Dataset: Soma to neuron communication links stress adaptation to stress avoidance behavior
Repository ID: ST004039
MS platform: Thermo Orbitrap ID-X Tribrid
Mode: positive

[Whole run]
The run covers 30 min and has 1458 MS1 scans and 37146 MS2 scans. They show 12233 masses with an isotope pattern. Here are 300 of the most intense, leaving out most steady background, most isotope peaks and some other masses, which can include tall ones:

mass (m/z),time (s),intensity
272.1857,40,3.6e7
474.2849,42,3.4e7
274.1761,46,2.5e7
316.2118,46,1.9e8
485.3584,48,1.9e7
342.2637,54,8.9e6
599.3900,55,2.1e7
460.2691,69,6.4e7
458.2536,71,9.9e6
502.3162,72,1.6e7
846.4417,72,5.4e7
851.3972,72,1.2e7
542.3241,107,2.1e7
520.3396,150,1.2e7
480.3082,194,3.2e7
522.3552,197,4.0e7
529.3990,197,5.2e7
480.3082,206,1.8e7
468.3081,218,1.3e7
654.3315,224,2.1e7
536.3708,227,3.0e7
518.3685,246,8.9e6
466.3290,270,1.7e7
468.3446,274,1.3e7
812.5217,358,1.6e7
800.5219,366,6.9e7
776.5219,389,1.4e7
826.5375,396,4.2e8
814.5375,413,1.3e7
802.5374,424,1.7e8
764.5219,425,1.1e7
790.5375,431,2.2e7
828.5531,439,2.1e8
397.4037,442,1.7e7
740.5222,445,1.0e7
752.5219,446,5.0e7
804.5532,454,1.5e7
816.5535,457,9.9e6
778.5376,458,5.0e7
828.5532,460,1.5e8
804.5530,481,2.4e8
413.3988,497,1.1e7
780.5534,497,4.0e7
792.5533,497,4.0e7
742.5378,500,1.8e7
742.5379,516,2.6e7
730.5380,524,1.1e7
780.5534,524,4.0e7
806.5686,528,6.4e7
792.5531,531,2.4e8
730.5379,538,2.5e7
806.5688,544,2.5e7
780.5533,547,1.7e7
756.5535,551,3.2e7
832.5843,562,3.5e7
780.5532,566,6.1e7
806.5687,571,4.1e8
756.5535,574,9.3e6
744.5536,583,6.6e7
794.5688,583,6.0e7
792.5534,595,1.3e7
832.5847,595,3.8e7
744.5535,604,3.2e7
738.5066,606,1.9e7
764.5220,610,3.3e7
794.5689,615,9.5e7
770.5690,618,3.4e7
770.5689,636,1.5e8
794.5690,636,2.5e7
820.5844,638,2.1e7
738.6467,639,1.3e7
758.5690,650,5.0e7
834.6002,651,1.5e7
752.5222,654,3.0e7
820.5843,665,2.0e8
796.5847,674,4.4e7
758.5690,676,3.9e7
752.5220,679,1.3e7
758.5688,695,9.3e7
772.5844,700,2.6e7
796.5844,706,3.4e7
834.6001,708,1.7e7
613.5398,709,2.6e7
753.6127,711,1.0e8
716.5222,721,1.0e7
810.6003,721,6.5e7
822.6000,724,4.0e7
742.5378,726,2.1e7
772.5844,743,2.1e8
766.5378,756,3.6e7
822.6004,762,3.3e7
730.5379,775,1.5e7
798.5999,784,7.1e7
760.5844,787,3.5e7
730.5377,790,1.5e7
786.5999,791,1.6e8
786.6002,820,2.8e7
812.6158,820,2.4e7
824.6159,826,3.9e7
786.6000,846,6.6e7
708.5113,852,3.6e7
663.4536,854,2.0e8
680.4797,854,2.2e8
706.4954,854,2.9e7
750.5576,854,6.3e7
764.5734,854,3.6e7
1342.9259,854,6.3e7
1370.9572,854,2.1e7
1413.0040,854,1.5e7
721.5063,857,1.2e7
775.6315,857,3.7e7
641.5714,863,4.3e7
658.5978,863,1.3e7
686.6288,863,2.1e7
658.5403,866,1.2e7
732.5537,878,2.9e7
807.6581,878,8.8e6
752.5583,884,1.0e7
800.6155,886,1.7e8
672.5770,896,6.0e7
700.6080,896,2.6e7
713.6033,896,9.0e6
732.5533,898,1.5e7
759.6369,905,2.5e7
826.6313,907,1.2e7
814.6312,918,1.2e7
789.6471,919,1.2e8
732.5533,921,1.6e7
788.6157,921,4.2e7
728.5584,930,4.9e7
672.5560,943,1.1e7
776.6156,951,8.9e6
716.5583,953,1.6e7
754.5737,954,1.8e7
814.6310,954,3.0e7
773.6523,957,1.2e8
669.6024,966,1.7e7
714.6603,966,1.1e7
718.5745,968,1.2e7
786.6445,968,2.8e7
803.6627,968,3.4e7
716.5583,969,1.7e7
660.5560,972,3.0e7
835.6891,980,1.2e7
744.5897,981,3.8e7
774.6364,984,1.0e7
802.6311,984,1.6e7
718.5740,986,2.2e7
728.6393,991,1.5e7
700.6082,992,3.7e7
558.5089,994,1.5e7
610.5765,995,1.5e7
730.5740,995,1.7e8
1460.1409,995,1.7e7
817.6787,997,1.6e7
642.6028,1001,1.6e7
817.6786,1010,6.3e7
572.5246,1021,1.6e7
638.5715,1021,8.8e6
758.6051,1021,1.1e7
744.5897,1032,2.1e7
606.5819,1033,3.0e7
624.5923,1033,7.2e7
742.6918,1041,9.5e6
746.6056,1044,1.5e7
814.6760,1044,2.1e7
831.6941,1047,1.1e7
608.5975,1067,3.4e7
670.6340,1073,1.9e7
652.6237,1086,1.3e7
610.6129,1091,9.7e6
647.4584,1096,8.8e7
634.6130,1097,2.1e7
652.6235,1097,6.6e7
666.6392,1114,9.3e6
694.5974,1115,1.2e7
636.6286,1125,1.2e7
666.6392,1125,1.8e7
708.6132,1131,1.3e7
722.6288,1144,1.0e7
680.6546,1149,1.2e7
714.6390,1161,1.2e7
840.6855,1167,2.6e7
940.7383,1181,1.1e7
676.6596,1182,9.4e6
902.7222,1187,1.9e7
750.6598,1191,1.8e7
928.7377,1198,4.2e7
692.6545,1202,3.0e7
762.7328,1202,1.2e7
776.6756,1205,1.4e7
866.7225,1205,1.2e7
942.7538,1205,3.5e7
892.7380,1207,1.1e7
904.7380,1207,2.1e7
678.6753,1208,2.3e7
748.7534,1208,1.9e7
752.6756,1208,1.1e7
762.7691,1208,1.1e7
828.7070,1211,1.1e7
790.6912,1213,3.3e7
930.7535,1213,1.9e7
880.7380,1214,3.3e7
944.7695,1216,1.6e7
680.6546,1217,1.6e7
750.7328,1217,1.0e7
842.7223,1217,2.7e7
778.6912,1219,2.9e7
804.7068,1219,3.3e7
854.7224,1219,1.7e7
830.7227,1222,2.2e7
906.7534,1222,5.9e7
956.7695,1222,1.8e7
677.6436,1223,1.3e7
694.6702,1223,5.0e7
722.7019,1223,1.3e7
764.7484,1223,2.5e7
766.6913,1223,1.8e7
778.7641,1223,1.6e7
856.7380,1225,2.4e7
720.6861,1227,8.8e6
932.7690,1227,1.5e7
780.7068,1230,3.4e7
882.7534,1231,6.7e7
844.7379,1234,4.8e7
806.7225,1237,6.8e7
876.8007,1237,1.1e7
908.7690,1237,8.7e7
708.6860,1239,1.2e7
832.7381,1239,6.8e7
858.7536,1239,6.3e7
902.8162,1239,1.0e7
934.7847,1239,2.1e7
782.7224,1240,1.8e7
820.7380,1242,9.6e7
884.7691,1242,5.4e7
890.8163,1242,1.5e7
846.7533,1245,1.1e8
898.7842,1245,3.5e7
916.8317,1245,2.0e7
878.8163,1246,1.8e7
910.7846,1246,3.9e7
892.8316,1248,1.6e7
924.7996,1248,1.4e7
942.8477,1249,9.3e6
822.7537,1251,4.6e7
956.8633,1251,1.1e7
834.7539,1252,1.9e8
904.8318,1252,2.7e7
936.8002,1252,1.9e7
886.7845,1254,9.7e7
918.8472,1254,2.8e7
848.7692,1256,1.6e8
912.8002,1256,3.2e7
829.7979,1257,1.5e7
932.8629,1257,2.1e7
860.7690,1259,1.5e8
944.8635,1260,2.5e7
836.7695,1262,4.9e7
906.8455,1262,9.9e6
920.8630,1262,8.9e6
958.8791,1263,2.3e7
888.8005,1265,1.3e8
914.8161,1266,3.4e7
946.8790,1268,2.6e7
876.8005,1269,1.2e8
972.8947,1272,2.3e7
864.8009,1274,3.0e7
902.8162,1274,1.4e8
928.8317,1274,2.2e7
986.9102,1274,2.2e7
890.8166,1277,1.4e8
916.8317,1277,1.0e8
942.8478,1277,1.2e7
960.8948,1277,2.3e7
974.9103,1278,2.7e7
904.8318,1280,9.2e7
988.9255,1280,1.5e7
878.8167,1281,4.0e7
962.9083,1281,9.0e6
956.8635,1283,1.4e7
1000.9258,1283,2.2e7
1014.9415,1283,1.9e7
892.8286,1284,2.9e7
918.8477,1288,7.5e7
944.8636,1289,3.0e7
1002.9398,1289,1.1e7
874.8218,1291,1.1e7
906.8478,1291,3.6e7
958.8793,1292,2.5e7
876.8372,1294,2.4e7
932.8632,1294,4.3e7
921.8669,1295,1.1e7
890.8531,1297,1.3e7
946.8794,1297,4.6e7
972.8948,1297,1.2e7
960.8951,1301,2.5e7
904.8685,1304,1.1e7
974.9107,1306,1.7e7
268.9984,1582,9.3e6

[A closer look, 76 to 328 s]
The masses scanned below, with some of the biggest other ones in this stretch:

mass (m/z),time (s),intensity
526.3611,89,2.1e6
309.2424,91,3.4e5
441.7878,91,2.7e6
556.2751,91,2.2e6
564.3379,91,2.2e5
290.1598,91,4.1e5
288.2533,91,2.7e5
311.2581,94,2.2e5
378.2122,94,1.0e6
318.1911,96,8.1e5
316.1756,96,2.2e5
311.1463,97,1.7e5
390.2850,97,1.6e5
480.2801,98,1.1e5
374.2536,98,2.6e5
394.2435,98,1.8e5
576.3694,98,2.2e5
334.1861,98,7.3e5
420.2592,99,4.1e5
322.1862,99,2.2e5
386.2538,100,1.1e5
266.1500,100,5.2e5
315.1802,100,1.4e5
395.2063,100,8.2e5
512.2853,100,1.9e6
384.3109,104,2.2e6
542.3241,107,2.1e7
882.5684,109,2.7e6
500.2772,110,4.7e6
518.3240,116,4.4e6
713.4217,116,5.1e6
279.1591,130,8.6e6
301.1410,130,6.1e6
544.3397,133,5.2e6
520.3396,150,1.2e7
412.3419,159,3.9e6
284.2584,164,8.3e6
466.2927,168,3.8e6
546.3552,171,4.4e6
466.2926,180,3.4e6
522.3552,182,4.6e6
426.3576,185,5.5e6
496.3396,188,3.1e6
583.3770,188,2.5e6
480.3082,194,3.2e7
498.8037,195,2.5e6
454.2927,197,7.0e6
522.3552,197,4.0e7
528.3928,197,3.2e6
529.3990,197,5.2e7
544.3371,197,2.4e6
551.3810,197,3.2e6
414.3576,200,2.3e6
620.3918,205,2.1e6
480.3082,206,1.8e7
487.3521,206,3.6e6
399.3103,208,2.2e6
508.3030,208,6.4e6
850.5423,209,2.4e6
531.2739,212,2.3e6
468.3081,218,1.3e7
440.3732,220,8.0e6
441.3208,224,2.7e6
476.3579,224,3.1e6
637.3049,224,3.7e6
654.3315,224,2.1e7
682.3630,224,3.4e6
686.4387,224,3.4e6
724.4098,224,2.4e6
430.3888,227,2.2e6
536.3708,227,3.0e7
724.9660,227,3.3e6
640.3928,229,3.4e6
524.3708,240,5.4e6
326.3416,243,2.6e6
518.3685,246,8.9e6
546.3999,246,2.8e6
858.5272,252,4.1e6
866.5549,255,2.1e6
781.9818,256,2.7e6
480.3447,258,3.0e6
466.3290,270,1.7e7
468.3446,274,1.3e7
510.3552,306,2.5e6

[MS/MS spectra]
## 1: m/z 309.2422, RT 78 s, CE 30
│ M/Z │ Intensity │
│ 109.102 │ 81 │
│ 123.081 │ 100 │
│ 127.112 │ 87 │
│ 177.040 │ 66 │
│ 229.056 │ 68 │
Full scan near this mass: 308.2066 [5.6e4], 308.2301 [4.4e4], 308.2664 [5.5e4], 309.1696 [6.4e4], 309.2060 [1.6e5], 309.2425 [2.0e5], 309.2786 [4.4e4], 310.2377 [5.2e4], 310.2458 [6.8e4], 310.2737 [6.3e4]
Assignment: Ion formula C19H33O3+; adduct and structure open.
Peaks:
- m/z 127.112 C8H15O+
- m/z 123.081 C8H11O+
- m/z 109.102 C8H13+
Ranked candidates for C19H32O3 [M+H]+:
- 0.14 CCCCC(CC)CC1(CC)C=C(CC)C(=CC(=O)OC)O1
- 0.07 2-(3,5-dimethyl-2-propoxyphenyl)octane-4,5-diol, CCCOc1c(C)cc(C)cc1C(C)CC(O)C(O)CCC
- 0.05 3-Methyl-5-propyl-2-furanundecanoic acid, CCCc1cc(C)c(CCCCCCCCCCC(=O)O)o1
- 0.74 other

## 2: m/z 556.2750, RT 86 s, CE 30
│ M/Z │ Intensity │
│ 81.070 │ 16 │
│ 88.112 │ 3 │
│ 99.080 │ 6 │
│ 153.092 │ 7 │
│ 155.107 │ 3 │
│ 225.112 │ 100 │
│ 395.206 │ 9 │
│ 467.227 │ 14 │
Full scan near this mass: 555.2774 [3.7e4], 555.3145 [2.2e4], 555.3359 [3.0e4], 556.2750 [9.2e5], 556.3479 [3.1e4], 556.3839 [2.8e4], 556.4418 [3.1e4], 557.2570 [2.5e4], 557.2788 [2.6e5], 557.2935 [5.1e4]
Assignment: Likely formula C27H38O11 ([M+NH4]+, ion C27H42NO11+). Class: Carboxylic acids and derivatives.
Peaks:
- m/z 467.227 C24H35O9+ loss of C3H7NO2
- m/z 395.206 C21H31O7+
- m/z 225.112 C12H17O4+
- m/z 153.092 C9H13O2+
- m/z 99.080 C6H11O+
- m/z 81.070 C6H9+
Ranked candidates for C27H38O11 [M+NH4]+:
- 0.46 C=CC(=O)OCC(CC)(COCCC(=O)OCC(CC)(COC(=O)C=C)COC(=O)C=C)COC(=O)C=C
- 0.04 C=CC(=O)OCCC(=O)OCC(CC)(COCC(CC)(COC(=O)C=C)COC(=O)C=C)COC(=O)C=C (in silico)
- 0.50 other

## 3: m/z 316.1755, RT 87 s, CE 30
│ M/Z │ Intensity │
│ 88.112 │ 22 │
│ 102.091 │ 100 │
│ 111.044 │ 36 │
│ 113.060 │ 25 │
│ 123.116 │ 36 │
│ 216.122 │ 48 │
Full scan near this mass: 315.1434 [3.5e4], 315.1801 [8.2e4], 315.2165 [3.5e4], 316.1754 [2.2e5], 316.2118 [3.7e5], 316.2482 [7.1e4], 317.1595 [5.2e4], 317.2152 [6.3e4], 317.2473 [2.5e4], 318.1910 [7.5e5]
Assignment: Best ion formula, uncertain: C15H26NO6+. The spectrum may be mixed.
Peaks:
- m/z 216.122 C10H18NO4+
- m/z 123.116 C9H15+
- m/z 113.060 C6H9O2+
- m/z 111.044 C6H7O2+
- m/z 102.091 C5H12NO+
- m/z 88.112 C5H14N+

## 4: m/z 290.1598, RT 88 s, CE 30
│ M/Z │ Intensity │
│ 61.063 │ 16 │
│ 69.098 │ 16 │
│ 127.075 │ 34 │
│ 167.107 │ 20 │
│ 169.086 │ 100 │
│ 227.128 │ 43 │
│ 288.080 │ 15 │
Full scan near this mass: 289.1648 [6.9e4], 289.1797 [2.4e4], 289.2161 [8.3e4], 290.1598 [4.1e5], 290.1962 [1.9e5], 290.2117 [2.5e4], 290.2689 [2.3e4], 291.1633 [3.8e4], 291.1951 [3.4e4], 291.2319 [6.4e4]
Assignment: Likely formula C13H20O6 ([M+NH4]+, ion C13H24NO6+).
Peaks:
- m/z 227.128 C12H19O4+ loss of CH5NO2
- m/z 169.086 C9H13O3+
- m/z 167.107 C10H15O2+
- m/z 127.075 C7H11O2+

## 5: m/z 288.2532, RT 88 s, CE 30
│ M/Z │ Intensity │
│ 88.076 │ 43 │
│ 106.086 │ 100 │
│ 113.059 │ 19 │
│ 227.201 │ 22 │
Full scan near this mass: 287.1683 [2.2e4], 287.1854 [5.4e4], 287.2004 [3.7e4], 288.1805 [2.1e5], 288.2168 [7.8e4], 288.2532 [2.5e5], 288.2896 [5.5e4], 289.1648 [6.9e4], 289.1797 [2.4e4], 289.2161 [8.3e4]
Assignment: Lauryl diethanolamide, CCCCCCCCCCCC(=O)N(CCO)CCO or a close isomer (C16H33NO3, [M+H]+).
Peaks:
- m/z 227.201 C14H27O2+ loss of C2H7NO
- m/z 113.059 C6H9O2+
- m/z 106.086 C4H12NO2+
- m/z 88.076 C4H10NO+
Ranked candidates for C16H33NO3 [M+H]+:
- 0.16 Lauryl diethanolamide, CCCCCCCCCCCC(=O)N(CCO)CCO
- 0.84 other

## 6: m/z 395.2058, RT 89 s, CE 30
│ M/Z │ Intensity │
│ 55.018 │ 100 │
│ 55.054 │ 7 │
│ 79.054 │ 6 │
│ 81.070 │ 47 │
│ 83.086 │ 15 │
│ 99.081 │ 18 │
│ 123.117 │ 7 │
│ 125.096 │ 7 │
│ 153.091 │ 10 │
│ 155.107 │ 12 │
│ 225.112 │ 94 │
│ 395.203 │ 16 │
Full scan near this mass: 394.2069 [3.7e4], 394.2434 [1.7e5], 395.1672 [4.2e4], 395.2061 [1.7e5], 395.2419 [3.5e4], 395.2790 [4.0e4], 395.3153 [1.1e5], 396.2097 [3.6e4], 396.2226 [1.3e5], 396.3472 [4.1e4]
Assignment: Best ion formula, uncertain: C21H31O7+. The spectrum may be mixed.
Peaks:
- m/z 395.203 C21H31O7+ precursor
- m/z 225.112 C12H17O4+
- m/z 155.107 C9H15O2+
- m/z 153.091 C9H13O2+
- m/z 125.096 C8H13O+
- m/z 123.117 C9H15+
- m/z 99.081 C6H11O+
- m/z 83.086 C6H11+
- m/z 81.070 C6H9+
- m/z 79.054 C6H7+
- m/z 55.054 C4H7+
- m/z 55.018 C3H3O+

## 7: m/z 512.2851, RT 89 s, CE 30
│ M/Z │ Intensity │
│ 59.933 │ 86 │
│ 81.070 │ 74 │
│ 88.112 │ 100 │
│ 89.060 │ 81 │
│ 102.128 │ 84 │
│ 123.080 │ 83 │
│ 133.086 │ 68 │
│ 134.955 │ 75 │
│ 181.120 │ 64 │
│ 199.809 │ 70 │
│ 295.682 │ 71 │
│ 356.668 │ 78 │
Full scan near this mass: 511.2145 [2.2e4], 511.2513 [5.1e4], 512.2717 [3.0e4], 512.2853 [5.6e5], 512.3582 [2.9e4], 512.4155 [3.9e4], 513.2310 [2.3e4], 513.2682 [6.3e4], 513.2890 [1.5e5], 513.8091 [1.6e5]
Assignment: Best ion formula, uncertain: C26H42NO9+. A better scan would help confirm this.
Peaks:
- m/z 133.086 C6H13O3+
- m/z 123.080 C8H11O+
- m/z 89.060 C4H9O2+
- m/z 81.070 C6H9+

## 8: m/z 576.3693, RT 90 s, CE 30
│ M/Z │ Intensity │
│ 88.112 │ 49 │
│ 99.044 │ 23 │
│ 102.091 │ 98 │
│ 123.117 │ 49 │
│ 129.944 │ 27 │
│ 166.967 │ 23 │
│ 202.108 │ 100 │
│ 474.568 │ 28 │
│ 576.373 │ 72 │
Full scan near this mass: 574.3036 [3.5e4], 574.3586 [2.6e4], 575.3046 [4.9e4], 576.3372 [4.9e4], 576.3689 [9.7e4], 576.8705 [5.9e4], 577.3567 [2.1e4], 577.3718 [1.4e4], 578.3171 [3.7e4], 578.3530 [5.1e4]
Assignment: Small ions: 123.117 C9H15+, 102.091 C5H12NO+, 99.044 C5H7O2+, 88.112 C5H14N+. The spectrum may be mixed.

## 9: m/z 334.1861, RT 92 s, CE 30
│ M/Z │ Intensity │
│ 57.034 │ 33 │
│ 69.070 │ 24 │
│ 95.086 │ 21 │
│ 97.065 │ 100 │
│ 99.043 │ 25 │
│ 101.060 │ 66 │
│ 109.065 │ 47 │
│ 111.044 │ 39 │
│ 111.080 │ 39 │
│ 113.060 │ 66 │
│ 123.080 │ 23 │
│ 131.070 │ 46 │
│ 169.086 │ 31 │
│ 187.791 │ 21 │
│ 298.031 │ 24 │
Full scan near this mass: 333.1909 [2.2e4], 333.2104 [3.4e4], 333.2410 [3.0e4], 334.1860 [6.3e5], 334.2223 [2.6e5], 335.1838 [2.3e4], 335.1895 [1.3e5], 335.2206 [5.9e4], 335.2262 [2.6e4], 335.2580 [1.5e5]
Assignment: Ion formula C15H28NO7+; adduct and structure open.
Peaks:
- m/z 169.086 C9H13O3+
- m/z 131.070 C6H11O3+
- m/z 123.080 C8H11O+
- m/z 113.060 C6H9O2+
- m/z 111.080 C7H11O+
- m/z 111.044 C6H7O2+
- m/z 109.065 C7H9O+
- m/z 101.060 C5H9O2+
- m/z 99.043 C5H7O2+
- m/z 97.065 C6H9O+
- m/z 95.086 C7H11+
- m/z 69.070 C5H9+
- m/z 57.034 C3H5O+

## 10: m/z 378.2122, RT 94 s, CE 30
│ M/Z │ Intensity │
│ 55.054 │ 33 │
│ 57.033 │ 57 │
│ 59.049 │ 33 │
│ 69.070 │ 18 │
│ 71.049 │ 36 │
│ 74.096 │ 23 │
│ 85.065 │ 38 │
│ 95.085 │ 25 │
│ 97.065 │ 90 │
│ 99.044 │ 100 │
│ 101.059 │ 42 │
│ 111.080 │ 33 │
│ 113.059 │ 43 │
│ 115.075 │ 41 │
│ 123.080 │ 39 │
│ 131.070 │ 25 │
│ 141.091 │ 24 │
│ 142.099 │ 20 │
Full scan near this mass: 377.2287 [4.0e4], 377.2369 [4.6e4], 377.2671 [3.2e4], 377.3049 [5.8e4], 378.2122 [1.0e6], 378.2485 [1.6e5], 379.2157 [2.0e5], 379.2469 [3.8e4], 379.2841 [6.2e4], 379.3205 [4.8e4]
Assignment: Ion formula C17H32NO8+; adduct and structure open.
Peaks:
- m/z 141.091 C8H13O2+
- m/z 131.070 C6H11O3+
- m/z 123.080 C8H11O+
- m/z 115.075 C6H11O2+
- m/z 113.059 C6H9O2+
- m/z 111.080 C7H11O+
- m/z 101.059 C5H9O2+
- m/z 99.044 C5H7O2+
- m/z 97.065 C6H9O+
- m/z 95.085 C7H11+
- m/z 85.065 C5H9O+
- m/z 71.049 C4H7O+
- m/z 69.070 C5H9+
- m/z 59.049 C3H7O+
- m/z 57.033 C3H5O+
- m/z 55.054 C4H7+

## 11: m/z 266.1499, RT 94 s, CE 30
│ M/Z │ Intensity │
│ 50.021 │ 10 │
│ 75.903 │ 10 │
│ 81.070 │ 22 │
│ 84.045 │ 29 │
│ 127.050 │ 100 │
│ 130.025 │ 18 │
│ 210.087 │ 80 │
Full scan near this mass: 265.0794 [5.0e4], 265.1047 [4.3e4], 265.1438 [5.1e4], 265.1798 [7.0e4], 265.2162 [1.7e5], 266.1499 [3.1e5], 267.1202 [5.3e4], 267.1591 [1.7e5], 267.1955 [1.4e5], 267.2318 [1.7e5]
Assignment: Likely formula C13H19N3O3 ([M+H]+, ion C13H20N3O3+).
Peaks:
- m/z 210.087 C9H12N3O3+ loss of C4H8
- m/z 130.025 C3H4N3O3+
- m/z 127.050 C5H7N2O2+
- m/z 84.045 C4H6NO+
- m/z 81.070 C6H9+
Ranked candidates for C13H19N3O3 [M+H]+:
- 0.10 C=CCn1c(=O)n(CC=C)c(=O)n(C(C)(C)C)c1=O (in silico)
- 0.04 1-butyl-3,5-bis(prop-2-enyl)-1,3,5-triazinane-2,4,6-trione, C=CCn1c(=O)n(CC=C)c(=O)n(CCCC)c1=O
- 0.86 other

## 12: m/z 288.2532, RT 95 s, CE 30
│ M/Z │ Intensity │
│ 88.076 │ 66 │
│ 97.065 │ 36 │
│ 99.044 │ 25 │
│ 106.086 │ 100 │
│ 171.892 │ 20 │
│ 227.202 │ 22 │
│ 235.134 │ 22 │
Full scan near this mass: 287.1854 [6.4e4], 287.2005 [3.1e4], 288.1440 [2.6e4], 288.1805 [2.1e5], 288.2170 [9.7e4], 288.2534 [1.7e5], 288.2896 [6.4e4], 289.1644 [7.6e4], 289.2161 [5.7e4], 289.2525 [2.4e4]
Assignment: Lauryl diethanolamide, CCCCCCCCCCCC(=O)N(CCO)CCO or a close isomer (C16H33NO3, [M+H]+). Class: Fatty Acyls.
Peaks:
- m/z 106.086 C4H12NO2+
- m/z 99.044 C5H7O2+
- m/z 97.065 C6H9O+
- m/z 88.076 C4H10NO+
Ranked candidates for C16H33NO3 [M+H]+:
- 0.15 Lauryl diethanolamide, CCCCCCCCCCCC(=O)N(CCO)CCO
- 0.85 other

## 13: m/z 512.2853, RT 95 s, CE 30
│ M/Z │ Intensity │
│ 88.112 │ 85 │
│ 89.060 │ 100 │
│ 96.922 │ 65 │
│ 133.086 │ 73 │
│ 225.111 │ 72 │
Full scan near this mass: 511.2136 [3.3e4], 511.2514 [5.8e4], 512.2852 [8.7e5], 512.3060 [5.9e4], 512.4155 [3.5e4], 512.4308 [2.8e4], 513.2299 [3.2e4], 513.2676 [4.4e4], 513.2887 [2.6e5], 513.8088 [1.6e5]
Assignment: Best ion formula, uncertain: C26H42NO9+. A better scan would help confirm this.
Peaks:
- m/z 225.111 C12H17O4+
- m/z 133.086 C6H13O3+
- m/z 89.060 C4H9O2+

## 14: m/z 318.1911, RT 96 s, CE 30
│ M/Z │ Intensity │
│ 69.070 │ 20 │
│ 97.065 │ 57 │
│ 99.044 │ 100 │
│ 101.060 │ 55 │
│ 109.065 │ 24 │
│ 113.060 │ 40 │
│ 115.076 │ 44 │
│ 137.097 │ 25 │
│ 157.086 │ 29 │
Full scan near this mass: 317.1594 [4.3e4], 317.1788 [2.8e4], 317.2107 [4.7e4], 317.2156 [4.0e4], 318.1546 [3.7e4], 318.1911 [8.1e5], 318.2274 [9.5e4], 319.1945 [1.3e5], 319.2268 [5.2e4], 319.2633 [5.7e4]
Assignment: Likely formula C15H24O6 ([M+NH4]+, ion C15H28NO6+).
Peaks:
- m/z 157.086 C8H13O3+
- m/z 115.076 C6H11O2+
- m/z 113.060 C6H9O2+
- m/z 109.065 C7H9O+
- m/z 101.060 C5H9O2+
- m/z 99.044 C5H7O2+
- m/z 97.065 C6H9O+
- m/z 69.070 C5H9+

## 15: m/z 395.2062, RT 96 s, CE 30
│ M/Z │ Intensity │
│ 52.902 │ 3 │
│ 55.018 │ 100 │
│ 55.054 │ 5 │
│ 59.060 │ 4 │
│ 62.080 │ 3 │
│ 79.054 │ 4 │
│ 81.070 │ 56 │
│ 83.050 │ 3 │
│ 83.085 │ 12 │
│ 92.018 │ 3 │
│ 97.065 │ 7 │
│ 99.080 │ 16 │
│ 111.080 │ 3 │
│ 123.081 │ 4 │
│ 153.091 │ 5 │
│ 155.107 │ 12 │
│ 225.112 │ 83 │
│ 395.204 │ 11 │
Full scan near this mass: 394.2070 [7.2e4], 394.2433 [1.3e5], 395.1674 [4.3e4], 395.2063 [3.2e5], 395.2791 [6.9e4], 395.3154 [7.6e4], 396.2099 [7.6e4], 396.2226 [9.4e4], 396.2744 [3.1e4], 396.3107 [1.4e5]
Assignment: Best ion formula, uncertain: C21H31O7+.
Peaks:
- m/z 395.204 C21H31O7+ precursor
- m/z 225.112 C12H17O4+
- m/z 155.107 C9H15O2+
- m/z 153.091 C9H13O2+
- m/z 123.081 C8H11O+
- m/z 99.080 C6H11O+
- m/z 97.065 C6H9O+
- m/z 83.085 C6H11+
- m/z 81.070 C6H9+
- m/z 55.054 C4H7+
- m/z 55.018 C3H3O+

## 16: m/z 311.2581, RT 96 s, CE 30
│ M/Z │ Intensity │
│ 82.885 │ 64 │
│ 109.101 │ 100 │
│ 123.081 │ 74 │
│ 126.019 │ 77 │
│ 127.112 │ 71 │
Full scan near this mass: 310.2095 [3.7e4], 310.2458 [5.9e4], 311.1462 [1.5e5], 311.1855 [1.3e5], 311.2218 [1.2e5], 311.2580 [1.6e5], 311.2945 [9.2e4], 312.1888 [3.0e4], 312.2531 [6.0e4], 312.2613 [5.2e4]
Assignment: Ion formula C19H35O3+; adduct and structure open. A better scan would help confirm this. The spectrum may be mixed.

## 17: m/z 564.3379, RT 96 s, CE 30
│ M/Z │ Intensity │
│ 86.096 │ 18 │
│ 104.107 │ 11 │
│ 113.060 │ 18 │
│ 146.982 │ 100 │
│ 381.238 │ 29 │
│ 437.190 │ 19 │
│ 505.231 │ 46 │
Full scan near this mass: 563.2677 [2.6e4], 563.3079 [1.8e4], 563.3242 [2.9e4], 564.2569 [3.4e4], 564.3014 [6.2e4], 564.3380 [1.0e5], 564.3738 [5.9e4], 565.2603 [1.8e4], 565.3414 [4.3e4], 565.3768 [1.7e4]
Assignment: Best ion formula, uncertain: C27H50NO11+. A better scan would help confirm this. The spectrum may be mixed.

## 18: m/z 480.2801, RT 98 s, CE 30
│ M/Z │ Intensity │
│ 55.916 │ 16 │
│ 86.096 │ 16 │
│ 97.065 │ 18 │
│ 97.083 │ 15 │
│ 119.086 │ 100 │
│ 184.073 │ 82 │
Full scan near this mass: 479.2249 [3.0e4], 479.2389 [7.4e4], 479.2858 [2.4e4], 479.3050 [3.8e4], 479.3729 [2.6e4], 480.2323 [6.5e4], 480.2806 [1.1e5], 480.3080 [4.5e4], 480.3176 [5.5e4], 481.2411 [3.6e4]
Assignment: Small ions: 119.086 C9H11+, 97.065 C6H9O+, 86.096 C5H12N+. The spectrum may be mixed.

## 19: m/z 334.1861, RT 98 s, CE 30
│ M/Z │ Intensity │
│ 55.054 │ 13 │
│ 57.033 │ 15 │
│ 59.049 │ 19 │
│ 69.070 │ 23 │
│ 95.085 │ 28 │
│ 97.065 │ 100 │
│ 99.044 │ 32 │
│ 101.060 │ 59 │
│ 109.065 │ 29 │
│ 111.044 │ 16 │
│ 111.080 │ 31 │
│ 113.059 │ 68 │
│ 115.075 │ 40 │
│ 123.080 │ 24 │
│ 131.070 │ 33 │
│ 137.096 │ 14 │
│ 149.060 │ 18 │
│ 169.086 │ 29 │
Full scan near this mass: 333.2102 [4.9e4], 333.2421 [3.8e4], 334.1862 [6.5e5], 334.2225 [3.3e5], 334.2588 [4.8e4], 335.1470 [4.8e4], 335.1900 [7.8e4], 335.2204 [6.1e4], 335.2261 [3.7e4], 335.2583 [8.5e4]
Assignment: Likely formula C15H24O7 ([M+NH4]+, ion C15H28NO7+).
Peaks:
- m/z 169.086 C9H13O3+
- m/z 149.060 C9H9O2+
- m/z 137.096 C9H13O+
- m/z 131.070 C6H11O3+
- m/z 123.080 C8H11O+
- m/z 115.075 C6H11O2+
- m/z 113.059 C6H9O2+
- m/z 111.080 C7H11O+
- m/z 111.044 C6H7O2+
- m/z 109.065 C7H9O+
- m/z 101.060 C5H9O2+
- m/z 99.044 C5H7O2+
- m/z 97.065 C6H9O+
- m/z 95.085 C7H11+
- m/z 69.070 C5H9+
- m/z 59.049 C3H7O+
- m/z 57.033 C3H5O+
- m/z 55.054 C4H7+

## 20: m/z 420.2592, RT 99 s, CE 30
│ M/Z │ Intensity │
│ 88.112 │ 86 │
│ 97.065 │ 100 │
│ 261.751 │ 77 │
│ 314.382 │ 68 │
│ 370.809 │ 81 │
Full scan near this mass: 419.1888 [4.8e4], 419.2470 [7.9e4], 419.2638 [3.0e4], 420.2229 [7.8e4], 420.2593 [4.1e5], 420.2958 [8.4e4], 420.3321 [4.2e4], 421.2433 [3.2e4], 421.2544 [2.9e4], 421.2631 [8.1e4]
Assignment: Best ion formula, uncertain: C20H38NO8+. A better scan would help confirm this. Much of the strong signal is not assigned to this ion.

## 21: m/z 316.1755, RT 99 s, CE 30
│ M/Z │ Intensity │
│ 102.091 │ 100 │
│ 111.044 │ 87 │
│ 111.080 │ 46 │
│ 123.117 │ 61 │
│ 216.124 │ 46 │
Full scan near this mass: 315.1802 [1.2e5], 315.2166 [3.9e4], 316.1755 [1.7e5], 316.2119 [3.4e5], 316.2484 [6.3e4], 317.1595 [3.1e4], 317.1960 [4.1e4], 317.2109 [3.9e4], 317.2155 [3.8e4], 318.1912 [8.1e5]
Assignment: Ion formula C15H26NO6+; adduct and structure open. A better scan would help confirm this. The spectrum may be mixed.
Peaks:
- m/z 123.117 C9H15+
- m/z 111.080 C7H11O+
- m/z 111.044 C6H7O2+
- m/z 102.091 C5H12NO+

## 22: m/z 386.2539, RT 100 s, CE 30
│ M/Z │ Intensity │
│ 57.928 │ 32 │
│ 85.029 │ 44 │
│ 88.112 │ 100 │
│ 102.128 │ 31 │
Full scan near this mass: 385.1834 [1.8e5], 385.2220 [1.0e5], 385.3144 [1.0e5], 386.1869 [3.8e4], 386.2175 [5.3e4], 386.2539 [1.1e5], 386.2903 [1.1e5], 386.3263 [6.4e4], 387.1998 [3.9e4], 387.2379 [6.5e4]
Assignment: Best ion formula, uncertain: C20H36NO6+. A better scan would help confirm this. The spectrum may be mixed.
Peaks:
- m/z 102.128 C6H16N+
- m/z 88.112 C5H14N+
- m/z 85.029 C4H5O2+

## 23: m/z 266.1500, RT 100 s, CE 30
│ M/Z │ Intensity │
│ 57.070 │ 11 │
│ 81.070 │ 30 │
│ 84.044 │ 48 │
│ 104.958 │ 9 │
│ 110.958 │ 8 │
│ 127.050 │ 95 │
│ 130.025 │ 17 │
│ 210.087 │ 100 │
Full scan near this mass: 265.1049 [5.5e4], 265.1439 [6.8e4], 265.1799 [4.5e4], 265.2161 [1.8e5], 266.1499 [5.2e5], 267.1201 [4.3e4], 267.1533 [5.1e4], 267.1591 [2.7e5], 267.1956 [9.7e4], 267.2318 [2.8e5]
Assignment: Likely formula C13H19N3O3 ([M+H]+, ion C13H20N3O3+).
Peaks:
- m/z 210.087 C9H12N3O3+ loss of C4H8
- m/z 130.025 C3H4N3O3+
- m/z 127.050 C5H7N2O2+
- m/z 84.044 C4H6NO+
- m/z 81.070 C6H9+
- m/z 57.070 C4H9+
Ranked candidates for C13H19N3O3 [M+H]+:
- 0.10 C=CCn1c(=O)n(CC=C)c(=O)n(C(C)(C)C)c1=O (in silico)
- 0.04 1-butyl-3,5-bis(prop-2-enyl)-1,3,5-triazinane-2,4,6-trione, C=CCn1c(=O)n(CC=C)c(=O)n(CCCC)c1=O
- 0.86 other

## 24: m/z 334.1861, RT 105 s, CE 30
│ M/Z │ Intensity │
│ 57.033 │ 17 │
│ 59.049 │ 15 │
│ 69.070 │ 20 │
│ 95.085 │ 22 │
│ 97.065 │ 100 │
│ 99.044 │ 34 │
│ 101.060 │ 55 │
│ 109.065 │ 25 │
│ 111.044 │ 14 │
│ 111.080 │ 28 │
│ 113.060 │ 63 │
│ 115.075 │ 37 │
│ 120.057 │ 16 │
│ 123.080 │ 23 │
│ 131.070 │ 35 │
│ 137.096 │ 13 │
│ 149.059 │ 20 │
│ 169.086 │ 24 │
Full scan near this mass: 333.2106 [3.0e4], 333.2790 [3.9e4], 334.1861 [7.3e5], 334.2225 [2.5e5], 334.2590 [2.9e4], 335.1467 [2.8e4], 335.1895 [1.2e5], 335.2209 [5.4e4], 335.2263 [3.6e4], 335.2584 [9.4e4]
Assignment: Ion formula C15H28NO7+; adduct and structure open.
Peaks:
- m/z 169.086 C9H13O3+
- m/z 149.059 C9H9O2+
- m/z 137.096 C9H13O+
- m/z 131.070 C6H11O3+
- m/z 123.080 C8H11O+
- m/z 120.057 C8H8O+•
- m/z 115.075 C6H11O2+
- m/z 113.060 C6H9O2+
- m/z 111.080 C7H11O+
- m/z 111.044 C6H7O2+
- m/z 109.065 C7H9O+
- m/z 101.060 C5H9O2+
- m/z 99.044 C5H7O2+
- m/z 97.065 C6H9O+
- m/z 95.085 C7H11+
- m/z 69.070 C5H9+
- m/z 59.049 C3H7O+
- m/z 57.033 C3H5O+

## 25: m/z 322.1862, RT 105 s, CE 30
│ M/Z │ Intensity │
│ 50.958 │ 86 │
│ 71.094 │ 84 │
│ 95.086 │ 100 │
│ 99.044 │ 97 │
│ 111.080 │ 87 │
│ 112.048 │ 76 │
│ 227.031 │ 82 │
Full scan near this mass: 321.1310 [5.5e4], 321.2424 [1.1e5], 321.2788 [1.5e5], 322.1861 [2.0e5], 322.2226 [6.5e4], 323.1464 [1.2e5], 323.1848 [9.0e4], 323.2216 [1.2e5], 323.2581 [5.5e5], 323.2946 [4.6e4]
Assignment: Best ion formula, uncertain: C14H28NO7+. This ion alone may not settle the call. Much of the strong signal is not assigned to this ion.

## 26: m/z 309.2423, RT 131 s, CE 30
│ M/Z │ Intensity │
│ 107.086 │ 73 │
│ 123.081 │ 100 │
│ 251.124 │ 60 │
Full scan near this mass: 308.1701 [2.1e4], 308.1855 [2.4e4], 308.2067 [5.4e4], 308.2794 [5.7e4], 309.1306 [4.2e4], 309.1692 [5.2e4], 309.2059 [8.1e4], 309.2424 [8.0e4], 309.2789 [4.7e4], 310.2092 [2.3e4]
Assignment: Ion formula C19H33O3+; adduct and structure open.
Peaks:
- m/z 123.081 C8H11O+
- m/z 107.086 C8H11+
Ranked candidates for C19H32O3 [M+H]+:
- 0.18 CCCCC(CC)CC1(CC)C=C(CC)C(=CC(=O)OC)O1
- 0.03 3-Methyl-5-propyl-2-furanundecanoic acid, CCCc1cc(C)c(CCCCCCCCCCC(=O)O)o1
- 0.79 other

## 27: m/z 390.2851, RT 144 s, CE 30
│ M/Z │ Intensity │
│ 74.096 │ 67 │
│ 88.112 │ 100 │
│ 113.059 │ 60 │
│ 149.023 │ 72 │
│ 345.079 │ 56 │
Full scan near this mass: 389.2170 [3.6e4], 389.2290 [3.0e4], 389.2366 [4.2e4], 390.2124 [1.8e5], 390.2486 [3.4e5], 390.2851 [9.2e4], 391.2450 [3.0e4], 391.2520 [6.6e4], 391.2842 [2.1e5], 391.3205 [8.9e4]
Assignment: Best ion formula, uncertain: C20H40NO6+. This ion alone may not settle the call. The spectrum may be mixed.
Peaks:
- m/z 149.023 C8H5O3+
- m/z 113.059 C6H9O2+
- m/z 88.112 C5H14N+
- m/z 74.096 C4H12N+

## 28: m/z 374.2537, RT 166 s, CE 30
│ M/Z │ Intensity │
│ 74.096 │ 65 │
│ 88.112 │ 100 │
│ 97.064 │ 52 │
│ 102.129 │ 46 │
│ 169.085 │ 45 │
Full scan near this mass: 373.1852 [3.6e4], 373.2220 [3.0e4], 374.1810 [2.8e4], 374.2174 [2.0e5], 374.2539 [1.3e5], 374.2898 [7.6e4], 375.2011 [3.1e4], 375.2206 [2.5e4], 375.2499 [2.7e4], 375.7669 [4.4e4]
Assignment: Best ion formula, uncertain: C19H36NO6+. A better scan would help confirm this. The spectrum may be mixed.
Peaks:
- m/z 169.085 C9H13O3+
- m/z 97.064 C6H9O+
- m/z 88.112 C5H14N+
- m/z 74.096 C4H12N+

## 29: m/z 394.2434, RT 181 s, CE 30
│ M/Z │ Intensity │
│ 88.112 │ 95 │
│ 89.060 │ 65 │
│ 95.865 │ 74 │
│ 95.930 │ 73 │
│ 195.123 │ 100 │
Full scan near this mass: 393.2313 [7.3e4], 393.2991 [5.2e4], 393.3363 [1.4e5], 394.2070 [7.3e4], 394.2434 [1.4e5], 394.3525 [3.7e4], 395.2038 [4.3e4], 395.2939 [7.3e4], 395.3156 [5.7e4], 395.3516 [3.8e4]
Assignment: Best ion formula, uncertain: C18H36NO8+. This ion alone may not settle the call. The spectrum may be mixed.
Peaks:
- m/z 195.123 C8H19O5+
- m/z 89.060 C4H9O2+
- m/z 88.112 C5H14N+

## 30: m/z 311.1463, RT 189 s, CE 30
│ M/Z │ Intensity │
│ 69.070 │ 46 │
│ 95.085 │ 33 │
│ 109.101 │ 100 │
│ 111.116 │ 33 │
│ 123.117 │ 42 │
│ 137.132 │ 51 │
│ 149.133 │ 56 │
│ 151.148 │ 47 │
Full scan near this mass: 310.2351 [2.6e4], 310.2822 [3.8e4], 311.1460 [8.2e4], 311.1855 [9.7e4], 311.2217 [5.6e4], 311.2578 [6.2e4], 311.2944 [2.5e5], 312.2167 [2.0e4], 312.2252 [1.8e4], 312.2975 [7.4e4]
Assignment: Best ion formula, uncertain: C14H24NaO6+. This ion alone may not settle the call. The spectrum may be mixed.
Peaks:
- m/z 151.148 C11H19+
- m/z 137.132 C10H17+
- m/z 123.117 C9H15+
- m/z 111.116 C8H15+
- m/z 109.101 C8H13+
- m/z 95.085 C7H11+
- m/z 69.070 C5H9+

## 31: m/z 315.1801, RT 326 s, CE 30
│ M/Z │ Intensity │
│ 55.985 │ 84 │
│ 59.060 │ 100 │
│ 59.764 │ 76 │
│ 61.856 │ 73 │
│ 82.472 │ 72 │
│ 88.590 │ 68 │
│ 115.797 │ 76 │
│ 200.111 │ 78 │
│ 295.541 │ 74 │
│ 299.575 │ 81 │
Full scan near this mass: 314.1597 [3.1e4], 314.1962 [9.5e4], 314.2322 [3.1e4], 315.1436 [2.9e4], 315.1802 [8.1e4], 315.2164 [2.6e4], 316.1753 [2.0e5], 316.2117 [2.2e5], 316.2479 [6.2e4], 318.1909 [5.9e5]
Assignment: Best ion formula, uncertain: C16H27O6+. This ion alone may not settle the call. Much of the strong signal is not assigned to this ion.

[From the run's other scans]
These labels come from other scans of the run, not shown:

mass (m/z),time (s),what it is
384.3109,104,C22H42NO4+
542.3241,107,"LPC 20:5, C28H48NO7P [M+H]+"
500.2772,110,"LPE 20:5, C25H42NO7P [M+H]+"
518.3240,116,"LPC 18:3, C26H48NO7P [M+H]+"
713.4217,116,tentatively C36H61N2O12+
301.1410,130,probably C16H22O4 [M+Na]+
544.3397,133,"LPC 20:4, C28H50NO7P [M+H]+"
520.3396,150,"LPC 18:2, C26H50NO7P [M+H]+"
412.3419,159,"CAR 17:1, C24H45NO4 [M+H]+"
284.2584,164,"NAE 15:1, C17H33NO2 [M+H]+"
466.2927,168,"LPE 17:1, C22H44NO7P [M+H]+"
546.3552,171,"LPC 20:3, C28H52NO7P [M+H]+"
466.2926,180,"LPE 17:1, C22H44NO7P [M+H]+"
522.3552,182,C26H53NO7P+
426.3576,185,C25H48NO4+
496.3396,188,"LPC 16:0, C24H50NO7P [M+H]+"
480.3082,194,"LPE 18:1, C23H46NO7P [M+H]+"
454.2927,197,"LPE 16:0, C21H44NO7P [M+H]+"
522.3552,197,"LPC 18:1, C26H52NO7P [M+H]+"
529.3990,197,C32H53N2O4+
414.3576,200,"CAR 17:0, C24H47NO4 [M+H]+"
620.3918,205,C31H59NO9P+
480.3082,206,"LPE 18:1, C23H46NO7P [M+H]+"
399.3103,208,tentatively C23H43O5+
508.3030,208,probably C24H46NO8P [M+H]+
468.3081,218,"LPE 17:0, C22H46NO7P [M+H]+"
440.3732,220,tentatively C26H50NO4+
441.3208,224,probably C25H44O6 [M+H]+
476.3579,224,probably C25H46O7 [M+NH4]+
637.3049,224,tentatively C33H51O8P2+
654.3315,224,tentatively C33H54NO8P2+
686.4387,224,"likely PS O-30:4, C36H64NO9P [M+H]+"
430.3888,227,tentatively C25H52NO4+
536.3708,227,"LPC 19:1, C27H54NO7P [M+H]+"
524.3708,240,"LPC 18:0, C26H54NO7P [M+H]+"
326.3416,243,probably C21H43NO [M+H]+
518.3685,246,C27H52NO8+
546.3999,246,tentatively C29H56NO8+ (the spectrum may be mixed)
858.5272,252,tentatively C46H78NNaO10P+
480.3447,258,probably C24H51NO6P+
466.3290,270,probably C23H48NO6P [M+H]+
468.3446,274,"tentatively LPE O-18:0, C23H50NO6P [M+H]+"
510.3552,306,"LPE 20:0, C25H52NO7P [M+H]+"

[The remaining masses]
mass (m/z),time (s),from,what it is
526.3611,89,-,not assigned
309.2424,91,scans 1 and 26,C19H33O3+
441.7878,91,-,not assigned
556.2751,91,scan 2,probably C27H38O11 [M+NH4]+
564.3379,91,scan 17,tentatively C27H50NO11+ (the spectrum may be mixed)
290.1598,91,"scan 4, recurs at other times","probably C13H20O6 [M+NH4]+ (perhaps background, or a peak's tail)"
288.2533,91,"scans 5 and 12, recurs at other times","Lauryl diethanolamide or an isomer, C16H33NO3 [M+H]+, usually a lab contaminant (perhaps background, or a peak's tail)"
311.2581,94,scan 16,probably C19H35O3+ (the spectrum may be mixed)
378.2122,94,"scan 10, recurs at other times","C17H32NO8+ (perhaps background, or a peak's tail)"
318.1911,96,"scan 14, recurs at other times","probably C15H24O6 [M+NH4]+ (perhaps background, or a peak's tail)"
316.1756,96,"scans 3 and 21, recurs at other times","tentatively C15H26NO6+ (the spectrum may be mixed) (perhaps background, or a peak's tail)"
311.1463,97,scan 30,tentatively C14H24NaO6+ (the spectrum may be mixed)
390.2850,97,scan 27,tentatively C20H40NO6+ (the spectrum may be mixed)
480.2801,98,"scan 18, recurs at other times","not assigned (perhaps background, or a peak's tail)"
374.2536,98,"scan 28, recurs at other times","tentatively C19H36NO6+ (the spectrum may be mixed) (perhaps background, or a peak's tail)"
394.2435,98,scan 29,tentatively C18H36NO8+ (the spectrum may be mixed)
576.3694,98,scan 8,not assigned
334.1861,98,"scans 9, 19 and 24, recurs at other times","probably C15H24O7 [M+NH4]+ (perhaps background, or a peak's tail)"
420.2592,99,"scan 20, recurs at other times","tentatively C20H38NO8+ (the spectrum may be mixed) (perhaps background, or a peak's tail)"
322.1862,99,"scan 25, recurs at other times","tentatively C14H28NO7+ (the spectrum may be mixed) (perhaps background, or a peak's tail)"
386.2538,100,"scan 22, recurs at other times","tentatively C20H36NO6+ (the spectrum may be mixed) (perhaps background, or a peak's tail)"
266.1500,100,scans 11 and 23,probably C13H19N3O3 [M+H]+
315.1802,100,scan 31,tentatively C16H27O6+ (the spectrum may be mixed)
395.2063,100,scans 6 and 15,tentatively C21H31O7+ (the spectrum may be mixed)
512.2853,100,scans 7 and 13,tentatively C26H42NO9+
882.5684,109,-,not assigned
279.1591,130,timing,probably [M+H]+ of the molecule that gives 301.1410 (C16H22O4)
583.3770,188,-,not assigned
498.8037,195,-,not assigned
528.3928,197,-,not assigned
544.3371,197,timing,probably [M+Na]+ of the molecule that gives 522.3552 (LPC 18:1)
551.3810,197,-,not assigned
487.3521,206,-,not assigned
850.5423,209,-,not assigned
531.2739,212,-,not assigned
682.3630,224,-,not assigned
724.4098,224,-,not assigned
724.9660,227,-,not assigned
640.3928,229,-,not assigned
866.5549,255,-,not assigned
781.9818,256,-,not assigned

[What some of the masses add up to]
- At 130 s, 2 masses probably come from one molecule, C16H22O4: 301.1410 [M+Na]+ and 279.1591 [M+H]+.
- At 197 s, 2 masses probably come from one molecule, LPC 18:1 (C26H52NO7P): 522.3552 [M+H]+ and 544.3371 [M+Na]+.